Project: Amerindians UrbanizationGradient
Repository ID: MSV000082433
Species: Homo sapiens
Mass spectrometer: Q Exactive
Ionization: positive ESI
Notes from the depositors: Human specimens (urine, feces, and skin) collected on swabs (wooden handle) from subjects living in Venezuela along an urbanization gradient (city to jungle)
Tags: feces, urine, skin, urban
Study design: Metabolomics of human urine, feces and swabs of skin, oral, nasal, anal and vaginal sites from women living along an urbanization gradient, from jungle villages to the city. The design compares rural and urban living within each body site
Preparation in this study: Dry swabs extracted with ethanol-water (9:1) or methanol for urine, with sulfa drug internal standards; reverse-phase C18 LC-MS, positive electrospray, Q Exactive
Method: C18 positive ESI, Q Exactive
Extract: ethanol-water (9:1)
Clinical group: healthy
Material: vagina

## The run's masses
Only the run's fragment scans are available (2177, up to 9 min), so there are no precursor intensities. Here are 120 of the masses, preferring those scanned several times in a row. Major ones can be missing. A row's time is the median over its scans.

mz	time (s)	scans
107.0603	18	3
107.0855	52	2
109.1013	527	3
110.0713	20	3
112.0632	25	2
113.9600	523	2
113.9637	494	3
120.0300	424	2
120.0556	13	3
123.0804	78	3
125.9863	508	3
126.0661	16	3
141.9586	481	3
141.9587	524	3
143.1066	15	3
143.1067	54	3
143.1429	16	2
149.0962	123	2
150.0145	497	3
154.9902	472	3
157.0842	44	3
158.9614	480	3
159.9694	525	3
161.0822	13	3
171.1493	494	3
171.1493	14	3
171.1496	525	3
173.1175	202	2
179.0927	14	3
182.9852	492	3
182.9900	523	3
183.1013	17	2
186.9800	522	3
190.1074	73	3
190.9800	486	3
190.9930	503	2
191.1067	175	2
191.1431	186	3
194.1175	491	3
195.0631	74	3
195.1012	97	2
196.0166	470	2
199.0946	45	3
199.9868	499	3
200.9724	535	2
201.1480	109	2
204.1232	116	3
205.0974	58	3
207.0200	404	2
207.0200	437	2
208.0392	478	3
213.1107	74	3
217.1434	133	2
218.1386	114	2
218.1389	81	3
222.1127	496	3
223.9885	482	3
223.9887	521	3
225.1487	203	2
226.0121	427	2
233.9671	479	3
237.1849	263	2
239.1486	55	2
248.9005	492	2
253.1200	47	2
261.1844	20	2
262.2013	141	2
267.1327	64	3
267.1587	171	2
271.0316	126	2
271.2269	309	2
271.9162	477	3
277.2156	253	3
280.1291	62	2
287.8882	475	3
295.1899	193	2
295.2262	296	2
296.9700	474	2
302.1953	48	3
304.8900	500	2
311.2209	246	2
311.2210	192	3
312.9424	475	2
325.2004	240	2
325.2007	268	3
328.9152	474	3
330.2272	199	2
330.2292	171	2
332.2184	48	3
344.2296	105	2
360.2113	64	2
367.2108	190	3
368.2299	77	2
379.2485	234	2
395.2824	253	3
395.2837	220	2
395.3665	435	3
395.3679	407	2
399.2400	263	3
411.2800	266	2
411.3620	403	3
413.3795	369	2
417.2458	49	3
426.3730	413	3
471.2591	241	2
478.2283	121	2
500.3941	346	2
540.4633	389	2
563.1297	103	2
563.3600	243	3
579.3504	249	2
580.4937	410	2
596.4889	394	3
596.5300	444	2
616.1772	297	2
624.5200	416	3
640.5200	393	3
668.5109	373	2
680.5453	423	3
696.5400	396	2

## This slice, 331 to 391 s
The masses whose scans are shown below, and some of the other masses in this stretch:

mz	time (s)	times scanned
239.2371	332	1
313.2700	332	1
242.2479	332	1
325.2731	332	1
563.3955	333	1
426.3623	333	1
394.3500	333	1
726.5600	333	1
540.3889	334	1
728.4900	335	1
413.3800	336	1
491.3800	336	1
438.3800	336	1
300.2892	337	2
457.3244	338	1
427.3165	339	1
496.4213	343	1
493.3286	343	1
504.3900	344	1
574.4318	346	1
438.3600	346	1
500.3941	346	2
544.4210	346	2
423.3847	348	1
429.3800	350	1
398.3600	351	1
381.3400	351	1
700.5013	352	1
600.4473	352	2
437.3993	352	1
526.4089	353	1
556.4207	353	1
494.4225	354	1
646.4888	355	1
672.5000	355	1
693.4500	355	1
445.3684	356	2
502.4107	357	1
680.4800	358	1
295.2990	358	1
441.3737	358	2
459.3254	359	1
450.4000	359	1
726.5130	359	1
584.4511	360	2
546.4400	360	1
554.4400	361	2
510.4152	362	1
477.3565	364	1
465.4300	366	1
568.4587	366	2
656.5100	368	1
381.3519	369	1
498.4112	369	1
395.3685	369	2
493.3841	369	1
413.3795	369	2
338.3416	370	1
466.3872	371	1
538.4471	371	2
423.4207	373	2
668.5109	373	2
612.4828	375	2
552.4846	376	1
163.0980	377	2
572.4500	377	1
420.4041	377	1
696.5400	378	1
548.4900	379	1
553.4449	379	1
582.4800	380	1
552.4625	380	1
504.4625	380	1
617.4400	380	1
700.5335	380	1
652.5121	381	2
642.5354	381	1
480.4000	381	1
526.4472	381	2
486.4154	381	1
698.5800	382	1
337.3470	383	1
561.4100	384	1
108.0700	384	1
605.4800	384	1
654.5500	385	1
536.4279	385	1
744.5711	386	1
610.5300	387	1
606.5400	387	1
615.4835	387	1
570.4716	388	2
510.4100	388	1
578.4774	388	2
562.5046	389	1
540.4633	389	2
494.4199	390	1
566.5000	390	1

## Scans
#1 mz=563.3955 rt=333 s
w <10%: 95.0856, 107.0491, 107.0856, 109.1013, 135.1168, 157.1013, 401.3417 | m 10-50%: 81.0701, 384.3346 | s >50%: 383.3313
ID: Tentative composition C33H55O7+.
Peaks:
  81.0701 = C6H9+
  95.0856 = C7H11+
  383.3313 = C27H43O+ (C6H12O6 lost)
  401.3417 = C27H45O2+ (C6H10O5 lost)

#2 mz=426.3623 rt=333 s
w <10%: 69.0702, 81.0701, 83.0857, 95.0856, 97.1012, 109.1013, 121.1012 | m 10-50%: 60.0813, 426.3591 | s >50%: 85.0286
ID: Fragments with one fitting formula: 109.1013 C8H13+, 95.0856 C7H11+, 85.0286 C4H5O2+, 81.0701 C6H9+, 60.0813 C3H10N+.

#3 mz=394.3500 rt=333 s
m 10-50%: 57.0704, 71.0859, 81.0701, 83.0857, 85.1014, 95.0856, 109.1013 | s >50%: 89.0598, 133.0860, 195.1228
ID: Ion C21H48NO5+, likely [M+NH4]+ of C21H44O5; structure open. Class: Organooxygen compounds.
Peaks:
  57.0704 = C4H9+
  71.0859 = C5H11+
  81.0701 = C6H9+
  83.0857 = C6H11+
  85.1014 = C6H13+
  95.0856 = C7H11+
  109.1013 = C8H13+
  195.1228 = C8H19O5+ (C13H29N lost)

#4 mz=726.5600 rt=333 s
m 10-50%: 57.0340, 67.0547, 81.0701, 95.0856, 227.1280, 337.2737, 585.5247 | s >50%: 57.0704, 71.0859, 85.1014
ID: Fragments with one fitting formula: 95.0856 C7H11+, 85.1014 C6H13+, 81.0701 C6H9+, 71.0859 C5H11+, 67.0547 C5H7+, 57.0704 C4H9+, 57.0340 C3H5O+.

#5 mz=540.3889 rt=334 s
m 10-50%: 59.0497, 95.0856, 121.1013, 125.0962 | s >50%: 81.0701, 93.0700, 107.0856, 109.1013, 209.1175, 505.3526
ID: Tentative composition C30H54NO7+.
Peaks:
  59.0497 = C3H7O+
  81.0701 = C6H9+
  93.0700 = C7H9+
  95.0856 = C7H11+
  107.0856 = C8H11+
  109.1013 = C8H13+
  209.1175 = C12H17O3+
  505.3526 = C30H49O6+ (H2O + NH3 lost)

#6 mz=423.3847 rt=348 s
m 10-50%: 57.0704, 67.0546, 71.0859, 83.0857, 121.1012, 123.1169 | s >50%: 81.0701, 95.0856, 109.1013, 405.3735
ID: The ion is C27H51O3+. Class: Fatty Acyls.
Peaks:
  57.0704 = C4H9+
  67.0546 = C5H7+
  71.0859 = C5H11+
  81.0701 = C6H9+
  83.0857 = C6H11+
  95.0856 = C7H11+
  109.1013 = C8H13+
  123.1169 = C9H15+
  405.3735 = C27H49O2+ (H2O lost)

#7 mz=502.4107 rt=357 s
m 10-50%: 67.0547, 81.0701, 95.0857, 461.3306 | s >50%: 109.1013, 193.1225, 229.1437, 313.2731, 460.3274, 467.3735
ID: Ion C28H56NO6+, likely [M+NH4]+ of C28H52O6; structure open.
Peaks:
  67.0547 = C5H7+
  81.0701 = C6H9+
  95.0857 = C7H11+
  109.1013 = C8H13+
  193.1225 = C12H17O2+
  229.1437 = C12H21O4+
  313.2731 = C19H37O3+ (C9H19NO3 lost)
  467.3735 = C28H51O5+ (H2O + NH3 lost)

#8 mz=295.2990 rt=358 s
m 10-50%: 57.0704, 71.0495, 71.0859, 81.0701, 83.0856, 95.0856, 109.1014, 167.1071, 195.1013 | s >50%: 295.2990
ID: Tentative composition C20H39O+.
Peaks:
  57.0704 = C4H9+
  71.0495 = C4H7O+
  71.0859 = C5H11+
  81.0701 = C6H9+
  83.0856 = C6H11+
  95.0856 = C7H11+
  109.1014 = C8H13+ (C12H26O lost)
  295.2990 = precursor

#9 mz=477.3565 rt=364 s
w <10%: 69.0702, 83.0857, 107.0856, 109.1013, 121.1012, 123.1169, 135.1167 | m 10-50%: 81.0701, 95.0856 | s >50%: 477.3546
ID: Level 4: C29H48O5 | [M+H]+.
Peaks:
  69.0702 = C5H9+
  81.0701 = C6H9+
  83.0857 = C6H11+
  95.0856 = C7H11+
  107.0856 = C8H11+
  109.1013 = C8H13+
  123.1169 = C9H15+
  477.3546 = precursor

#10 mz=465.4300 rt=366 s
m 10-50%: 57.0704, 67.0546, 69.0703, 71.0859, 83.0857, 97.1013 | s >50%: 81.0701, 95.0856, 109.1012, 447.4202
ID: The ion is C30H57O3+. Class: Fatty Acyls.
Peaks:
  57.0704 = C4H9+
  67.0546 = C5H7+
  69.0703 = C5H9+
  71.0859 = C5H11+
  81.0701 = C6H9+
  83.0857 = C6H11+
  95.0856 = C7H11+
  97.1013 = C7H13+
  109.1012 = C8H13+
  447.4202 = C30H55O2+ (H2O lost)

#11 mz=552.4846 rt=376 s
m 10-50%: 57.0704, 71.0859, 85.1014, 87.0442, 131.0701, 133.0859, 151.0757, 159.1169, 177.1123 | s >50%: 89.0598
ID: Ion C30H66NO7+, likely [M+NH4]+ of C30H62O7; structure open.
Peaks:
  57.0704 = C4H9+
  71.0859 = C5H11+
  85.1014 = C6H13+
  87.0442 = C4H7O2+
  131.0701 = C6H11O3+
  151.0757 = C9H11O2+
  159.1169 = C12H15+
Structure candidates for C30H62O7 [M+NH4]+, most likely first:
  0.38 CCCCCCCCCCCCCCCCCCOCCOCCOCCOCCOCCOCCO
  0.62 something else

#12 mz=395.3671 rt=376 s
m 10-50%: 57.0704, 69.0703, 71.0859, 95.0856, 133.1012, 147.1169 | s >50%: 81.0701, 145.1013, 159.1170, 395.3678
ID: Ion C29H47+, likely [M+H-2H2O]+ of C29H50O2; structure open. Class: Steroids and steroid derivatives.
Peaks:
  57.0704 = C4H9+
  69.0703 = C5H9+
  71.0859 = C5H11+
  81.0701 = C6H9+
  95.0856 = C7H11+
  145.1013 = C11H13+
  147.1169 = C11H15+
  159.1170 = C12H15+
  395.3678 = precursor

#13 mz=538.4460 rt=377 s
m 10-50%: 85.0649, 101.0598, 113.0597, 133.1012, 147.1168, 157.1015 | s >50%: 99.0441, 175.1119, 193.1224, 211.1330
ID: Tentative composition C32H60NO5+.
Peaks:
  85.0649 = C5H9O+
  99.0441 = C5H7O2+
  101.0598 = C5H9O2+
  113.0597 = C6H9O2+
  147.1168 = C11H15+
  157.1015 = C12H13+
  175.1119 = C12H15O+
  193.1224 = C12H17O2+
  211.1330 = C12H19O3+

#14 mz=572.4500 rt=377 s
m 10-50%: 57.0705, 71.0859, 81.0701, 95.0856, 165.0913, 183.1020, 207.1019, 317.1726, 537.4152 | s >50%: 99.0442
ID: Tentative composition C32H62NO7+.
Peaks:
  57.0705 = C4H9+
  71.0859 = C5H11+
  81.0701 = C6H9+
  95.0856 = C7H11+
  99.0442 = C5H7O2+
  165.0913 = C10H13O2+
  183.1020 = C10H15O3+
  207.1019 = C12H15O3+
  537.4152 = C32H57O6+ (H2O + NH3 lost)

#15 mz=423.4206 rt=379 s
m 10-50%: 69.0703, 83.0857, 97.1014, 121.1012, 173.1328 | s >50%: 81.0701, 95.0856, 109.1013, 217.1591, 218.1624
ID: Ion C28H55O2+, likely [M+H]+ of C28H54O2; structure open.
Peaks:
  69.0703 = C5H9+
  81.0701 = C6H9+
  83.0857 = C6H11+
  95.0856 = C7H11+
  97.1014 = C7H13+
  109.1013 = C8H13+

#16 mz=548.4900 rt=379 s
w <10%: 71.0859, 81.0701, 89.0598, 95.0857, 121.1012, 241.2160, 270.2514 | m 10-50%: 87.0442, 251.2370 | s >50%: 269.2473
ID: Fragments with one fitting formula: 95.0857 C7H11+, 89.0598 C4H9O2+, 87.0442 C4H7O2+, 81.0701 C6H9+, 71.0859 C5H11+. Ranked ion formulas (unconfirmed): C31H66NO6+ 0.31.

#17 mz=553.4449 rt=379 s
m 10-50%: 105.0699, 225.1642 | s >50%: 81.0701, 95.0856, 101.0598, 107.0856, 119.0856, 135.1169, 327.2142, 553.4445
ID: Tentative composition C33H61O6+. This ion alone may not settle the call.
Peaks:
  81.0701 = C6H9+
  95.0856 = C7H11+
  101.0598 = C5H9O2+
  105.0699 = C8H9+
  107.0856 = C8H11+
  119.0856 = C9H11+
  225.1642 = C17H21+
  553.4445 = precursor

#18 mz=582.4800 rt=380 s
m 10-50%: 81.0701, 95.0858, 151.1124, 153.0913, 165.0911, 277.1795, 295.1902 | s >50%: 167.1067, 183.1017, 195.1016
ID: Fragments with one fitting formula: 151.1124 C10H15O+, 95.0858 C7H11+, 81.0701 C6H9+.

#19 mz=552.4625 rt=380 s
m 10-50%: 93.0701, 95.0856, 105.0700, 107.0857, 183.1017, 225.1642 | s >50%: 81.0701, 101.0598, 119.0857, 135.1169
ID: Ranked ion formulas (unconfirmed): C33H62NO5+ 0.88. If C33H62NO5+: fragments: 225.1642 C17H21+, 183.1017 C10H15O3+, 119.0857 C9H11+, 107.0857 C8H11+, 105.0700 C8H9+, 101.0598 C5H9O2+, 95.0856 C7H11+, 93.0701 C7H9+, 81.0701 C6H9+.

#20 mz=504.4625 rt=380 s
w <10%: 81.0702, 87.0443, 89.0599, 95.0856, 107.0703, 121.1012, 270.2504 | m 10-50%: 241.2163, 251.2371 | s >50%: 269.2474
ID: Ranked ion formulas (unconfirmed): C29H62NO5+ 0.73. The first would be C29H58O5 as [M+NH4]+. If C29H62NO5+: fragment formulas: 269.2474 C17H33O2+, 251.2371 C17H31O+, 241.2163 C15H29O2+, 107.0703 C4H11O3+, 95.0856 C7H11+, 87.0443 C4H7O2+, 81.0702 C6H9+.

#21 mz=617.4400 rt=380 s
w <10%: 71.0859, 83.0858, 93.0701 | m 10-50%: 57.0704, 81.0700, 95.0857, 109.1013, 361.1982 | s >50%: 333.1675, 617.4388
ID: Ion C35H62NaO7+, likely [M+Na]+ of C35H62O7; structure open. This scan alone may not settle the call.
Peaks:
  57.0704 = C4H9+
  71.0859 = C5H11+
  81.0700 = C6H9+
  83.0858 = C6H11+
  93.0701 = C7H9+
  95.0857 = C7H11+
  109.1013 = C8H13+
  333.1675 = C17H26NaO5+
  361.1982 = C19H30NaO5+
  617.4388 = precursor

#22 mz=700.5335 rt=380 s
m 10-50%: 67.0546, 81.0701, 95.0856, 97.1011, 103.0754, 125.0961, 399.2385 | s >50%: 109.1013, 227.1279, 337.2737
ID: Fragments with one fitting formula: 109.1013 C8H13+, 97.1011 C7H13+, 95.0856 C7H11+, 81.0701 C6H9+, 67.0546 C5H7+. Ranked ion formulas (unconfirmed): C39H74NO9+ 0.47.

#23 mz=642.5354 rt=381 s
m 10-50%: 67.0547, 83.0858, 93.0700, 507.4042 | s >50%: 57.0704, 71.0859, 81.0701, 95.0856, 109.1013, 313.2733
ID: Tentative composition C37H72NO7+.
Peaks:
  57.0704 = C4H9+
  67.0547 = C5H7+
  71.0859 = C5H11+
  81.0701 = C6H9+
  83.0858 = C6H11+
  93.0700 = C7H9+
  95.0856 = C7H11+
  109.1013 = C8H13+
  313.2733 = C19H37O3+

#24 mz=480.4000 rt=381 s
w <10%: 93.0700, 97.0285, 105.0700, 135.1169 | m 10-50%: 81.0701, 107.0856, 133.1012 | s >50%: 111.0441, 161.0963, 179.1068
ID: Fragments with one fitting formula: 107.0856 C8H11+, 105.0700 C8H9+, 93.0700 C7H9+, 81.0701 C6H9+.

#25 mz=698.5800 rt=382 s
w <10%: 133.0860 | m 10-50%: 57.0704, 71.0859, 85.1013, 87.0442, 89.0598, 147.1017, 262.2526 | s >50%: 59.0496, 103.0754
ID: Tentative composition C37H80NO10+.
Peaks:
  57.0704 = C4H9+
  59.0496 = C3H7O+
  71.0859 = C5H11+
  85.1013 = C6H13+
  87.0442 = C4H7O2+
  103.0754 = C5H11O2+
  147.1017 = C7H15O3+
  262.2526 = C18H32N+
Structure candidates for C37H76O10 [M+NH4]+, most likely first:
  0.38 CCCCCCCCCCCCCCCCCCOCCOCCOCCOCCOCCOCCOCCOCCOCCOC
  0.62 something else

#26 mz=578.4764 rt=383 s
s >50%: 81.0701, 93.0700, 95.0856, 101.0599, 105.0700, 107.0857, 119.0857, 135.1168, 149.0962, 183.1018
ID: Tentative composition C35H64NO5+. This ion alone may not settle the call.
Peaks:
  81.0701 = C6H9+
  93.0700 = C7H9+
  95.0856 = C7H11+
  101.0599 = C5H9O2+
  105.0700 = C8H9+
  107.0857 = C8H11+
  119.0857 = C9H11+
  149.0962 = C10H13O+
  183.1018 = C10H15O3+

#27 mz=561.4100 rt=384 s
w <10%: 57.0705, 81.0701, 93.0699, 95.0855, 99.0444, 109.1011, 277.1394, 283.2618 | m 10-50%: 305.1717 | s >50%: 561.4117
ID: Tentative composition C32H58NaO6+. This scan alone may not settle the call.
Peaks:
  57.0705 = C4H9+
  81.0701 = C6H9+
  93.0699 = C7H9+
  95.0855 = C7H11+
  99.0444 = C5H7O2+
  109.1011 = C8H13+
  283.2618 = C18H35O2+
  305.1717 = C16H26NaO4+
  561.4117 = precursor

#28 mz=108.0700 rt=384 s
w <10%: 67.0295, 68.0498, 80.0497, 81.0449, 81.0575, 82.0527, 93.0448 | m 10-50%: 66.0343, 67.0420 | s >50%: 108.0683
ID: Fragments with one fitting formula: 93.0448 C5H5N2+, 81.0449 C4H5N2+, 80.0497 C5H6N+, 68.0498 C4H6N+, 67.0295 C3H3N2+, 66.0343 C4H4N+.

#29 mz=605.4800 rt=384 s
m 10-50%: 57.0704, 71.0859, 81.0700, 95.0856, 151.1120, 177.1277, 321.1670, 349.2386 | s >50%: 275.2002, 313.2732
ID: The ion is C37H65O6+.
Peaks:
  57.0704 = C4H9+
  71.0859 = C5H11+
  81.0700 = C6H9+
  95.0856 = C7H11+
  151.1120 = C10H15O+
  177.1277 = C12H17O+
  275.2002 = C18H27O2+
  313.2732 = C19H37O3+
  349.2386 = C21H33O4+

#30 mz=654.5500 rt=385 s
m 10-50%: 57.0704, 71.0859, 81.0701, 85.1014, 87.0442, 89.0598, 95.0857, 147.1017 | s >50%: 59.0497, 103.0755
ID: Tentatively CCCCCCCCCCCCCCCCCCOCCOCCOCCOCCOCCOCCOCCOCCOC or a related isomer (C35H72O9, [M+NH4]+).
Peaks:
  57.0704 = C4H9+
  59.0497 = C3H7O+
  71.0859 = C5H11+
  81.0701 = C6H9+
  85.1014 = C6H13+
  87.0442 = C4H7O2+
  95.0857 = C7H11+
  103.0755 = C5H11O2+
  147.1017 = C7H15O3+
Structure candidates for C35H72O9 [M+NH4]+, most likely first:
  0.38 CCCCCCCCCCCCCCCCCCOCCOCCOCCOCCOCCOCCOCCOCCOC
  0.62 something else

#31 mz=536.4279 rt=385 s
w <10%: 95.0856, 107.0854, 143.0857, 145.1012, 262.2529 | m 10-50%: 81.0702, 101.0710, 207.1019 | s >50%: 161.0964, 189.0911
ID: Fragments with one fitting formula: 145.1012 C11H13+, 143.0857 C11H11+, 107.0854 C8H11+, 101.0710 C4H9N2O+, 95.0856 C7H11+, 81.0702 C6H9+. Ranked ion formulas (unconfirmed): C32H58NO5+ 0.32.

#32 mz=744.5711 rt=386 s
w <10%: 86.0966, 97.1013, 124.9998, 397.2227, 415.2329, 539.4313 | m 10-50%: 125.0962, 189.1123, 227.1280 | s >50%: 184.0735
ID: Fragments with one fitting formula: 97.1013 C7H13+, 86.0966 C5H12N+.

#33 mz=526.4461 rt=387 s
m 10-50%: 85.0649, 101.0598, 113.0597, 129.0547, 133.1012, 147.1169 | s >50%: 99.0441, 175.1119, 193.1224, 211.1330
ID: Ranked ion formulas (unconfirmed): C31H60NO5+ 0.85. If C31H60NO5+: assigned ions: 211.1330 C12H19O3+, 193.1224 C12H17O2+, 175.1119 C12H15O+, 147.1169 C11H15+, 129.0547 C6H9O3+, 113.0597 C6H9O2+, 101.0598 C5H9O2+, 99.0441 C5H7O2+, 85.0649 C5H9O+.

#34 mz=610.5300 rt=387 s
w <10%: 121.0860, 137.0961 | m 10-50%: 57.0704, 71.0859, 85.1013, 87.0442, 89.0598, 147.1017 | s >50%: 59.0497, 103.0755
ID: Fragments with one fitting formula: 89.0598 C4H9O2+, 87.0442 C4H7O2+, 85.1013 C6H13+, 71.0859 C5H11+, 59.0497 C3H7O+, 57.0704 C4H9+.

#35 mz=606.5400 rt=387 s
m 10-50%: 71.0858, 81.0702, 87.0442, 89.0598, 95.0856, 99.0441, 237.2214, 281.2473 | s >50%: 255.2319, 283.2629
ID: Fragments with one fitting formula: 95.0856 C7H11+, 89.0598 C4H9O2+, 87.0442 C4H7O2+, 81.0702 C6H9+, 71.0858 C5H11+.

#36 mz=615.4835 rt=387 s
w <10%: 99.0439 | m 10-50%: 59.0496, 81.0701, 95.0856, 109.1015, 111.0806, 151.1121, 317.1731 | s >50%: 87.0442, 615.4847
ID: Ranked ion formulas (unconfirmed): C35H67O8+ 0.67. The first would be C35H66O8 as [M+H]+. If C35H67O8+: fragment formulas: 151.1121 C10H15O+, 111.0806 C7H11O+, 109.1015 C8H13+, 99.0439 C5H7O2+, 95.0856 C7H11+, 87.0442 C4H7O2+, 81.0701 C6H9+, 59.0496 C3H7O+.

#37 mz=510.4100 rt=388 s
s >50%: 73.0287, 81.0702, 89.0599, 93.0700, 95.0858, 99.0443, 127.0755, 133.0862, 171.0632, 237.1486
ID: Fragments with one fitting formula: 99.0443 C5H7O2+, 95.0858 C7H11+, 93.0700 C7H9+, 89.0599 C4H9O2+, 81.0702 C6H9+, 73.0287 C3H5O2+.

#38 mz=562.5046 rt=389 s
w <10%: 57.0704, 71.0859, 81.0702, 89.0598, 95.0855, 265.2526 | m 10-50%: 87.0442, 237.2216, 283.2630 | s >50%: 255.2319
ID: Tentative composition C32H68NO6+.
Peaks:
  57.0704 = C4H9+
  71.0859 = C5H11+
  81.0702 = C6H9+
  87.0442 = C4H7O2+
  95.0855 = C7H11+
  237.2216 = C16H29O+
  255.2319 = C16H31O2+
  265.2526 = C18H33O+
  283.2630 = C18H35O2+

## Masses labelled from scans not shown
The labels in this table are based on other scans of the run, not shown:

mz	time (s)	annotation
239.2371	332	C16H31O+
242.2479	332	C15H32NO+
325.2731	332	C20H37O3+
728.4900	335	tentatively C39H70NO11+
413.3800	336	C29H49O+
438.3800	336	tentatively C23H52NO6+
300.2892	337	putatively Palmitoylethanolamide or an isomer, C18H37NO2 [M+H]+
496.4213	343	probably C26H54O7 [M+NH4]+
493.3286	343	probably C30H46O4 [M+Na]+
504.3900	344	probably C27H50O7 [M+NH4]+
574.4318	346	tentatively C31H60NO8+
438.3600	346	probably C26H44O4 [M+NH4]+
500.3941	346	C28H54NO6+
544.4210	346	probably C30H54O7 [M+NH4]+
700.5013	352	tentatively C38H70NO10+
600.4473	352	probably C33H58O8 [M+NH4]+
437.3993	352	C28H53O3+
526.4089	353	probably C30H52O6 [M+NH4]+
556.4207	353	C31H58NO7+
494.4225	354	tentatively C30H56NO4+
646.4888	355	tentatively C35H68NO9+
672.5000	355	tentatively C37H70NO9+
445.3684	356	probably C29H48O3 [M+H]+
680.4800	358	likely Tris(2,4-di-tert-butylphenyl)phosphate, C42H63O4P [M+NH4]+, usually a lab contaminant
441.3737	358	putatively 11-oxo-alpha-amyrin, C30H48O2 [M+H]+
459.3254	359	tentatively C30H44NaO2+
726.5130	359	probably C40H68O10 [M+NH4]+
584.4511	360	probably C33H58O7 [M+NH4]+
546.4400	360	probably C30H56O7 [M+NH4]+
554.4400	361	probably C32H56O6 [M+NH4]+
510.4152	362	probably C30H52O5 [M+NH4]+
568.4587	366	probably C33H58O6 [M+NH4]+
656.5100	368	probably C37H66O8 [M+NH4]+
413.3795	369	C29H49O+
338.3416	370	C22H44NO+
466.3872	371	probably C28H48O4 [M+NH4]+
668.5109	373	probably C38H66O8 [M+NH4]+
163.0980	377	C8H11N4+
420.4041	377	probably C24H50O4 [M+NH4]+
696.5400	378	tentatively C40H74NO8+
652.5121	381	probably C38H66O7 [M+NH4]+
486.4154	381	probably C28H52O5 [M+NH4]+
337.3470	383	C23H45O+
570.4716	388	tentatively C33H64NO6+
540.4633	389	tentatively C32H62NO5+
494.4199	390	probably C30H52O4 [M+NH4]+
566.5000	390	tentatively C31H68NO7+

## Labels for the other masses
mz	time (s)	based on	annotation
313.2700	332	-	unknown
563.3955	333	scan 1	tentatively C33H55O7+
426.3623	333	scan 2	unknown
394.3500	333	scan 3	probably C21H44O5 [M+NH4]+
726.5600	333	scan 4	unknown
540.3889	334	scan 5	tentatively C30H54NO7+
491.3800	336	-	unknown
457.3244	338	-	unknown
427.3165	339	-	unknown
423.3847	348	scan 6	C27H51O3+
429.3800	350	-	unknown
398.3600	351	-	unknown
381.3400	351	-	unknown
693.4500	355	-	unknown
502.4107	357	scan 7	probably C28H52O6 [M+NH4]+
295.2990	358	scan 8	tentatively C20H39O+
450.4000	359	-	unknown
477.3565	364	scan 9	probably C29H48O5 [M+H]+
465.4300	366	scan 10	C30H57O3+
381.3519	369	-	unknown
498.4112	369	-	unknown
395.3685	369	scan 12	probably C29H50O2 [M+H-2H2O]+
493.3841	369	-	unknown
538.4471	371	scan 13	tentatively C32H60NO5+
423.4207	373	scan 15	probably C28H54O2 [M+H]+
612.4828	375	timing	probably [M+NH4]+ of the molecule that gives 617.4400 (C35H62O7)
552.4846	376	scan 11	probably C30H62O7 [M+NH4]+
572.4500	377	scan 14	tentatively C32H62NO7+
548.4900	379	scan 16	unknown
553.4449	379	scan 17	tentatively C33H61O6+
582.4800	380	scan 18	unknown
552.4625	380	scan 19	unknown
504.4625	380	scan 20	unknown
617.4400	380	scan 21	probably C35H62O7 [M+Na]+
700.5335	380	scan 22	unknown
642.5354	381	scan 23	tentatively C37H72NO7+
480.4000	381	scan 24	unknown
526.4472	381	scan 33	unknown
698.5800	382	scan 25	tentatively C37H80NO10+
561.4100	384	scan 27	tentatively C32H58NaO6+
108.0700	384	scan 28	unknown
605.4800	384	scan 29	C37H65O6+
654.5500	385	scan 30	tentatively CCCCCCCCCCCCCCCCCCOCCOCCOCCOCCOCCOCCOCCOCCOC or an isomer, C35H72O9 [M+NH4]+, usually a lab contaminant
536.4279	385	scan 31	unknown
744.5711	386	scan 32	unknown
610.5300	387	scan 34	unknown
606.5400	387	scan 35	unknown
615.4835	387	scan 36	unknown
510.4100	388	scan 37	unknown
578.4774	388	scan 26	tentatively C35H64NO5+
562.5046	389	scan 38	tentatively C32H68NO6+

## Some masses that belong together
- At 380 s, 2 masses probably come from one molecule, C35H62O7: 617.4400 [M+Na]+ and 612.4828 [M+NH4]+.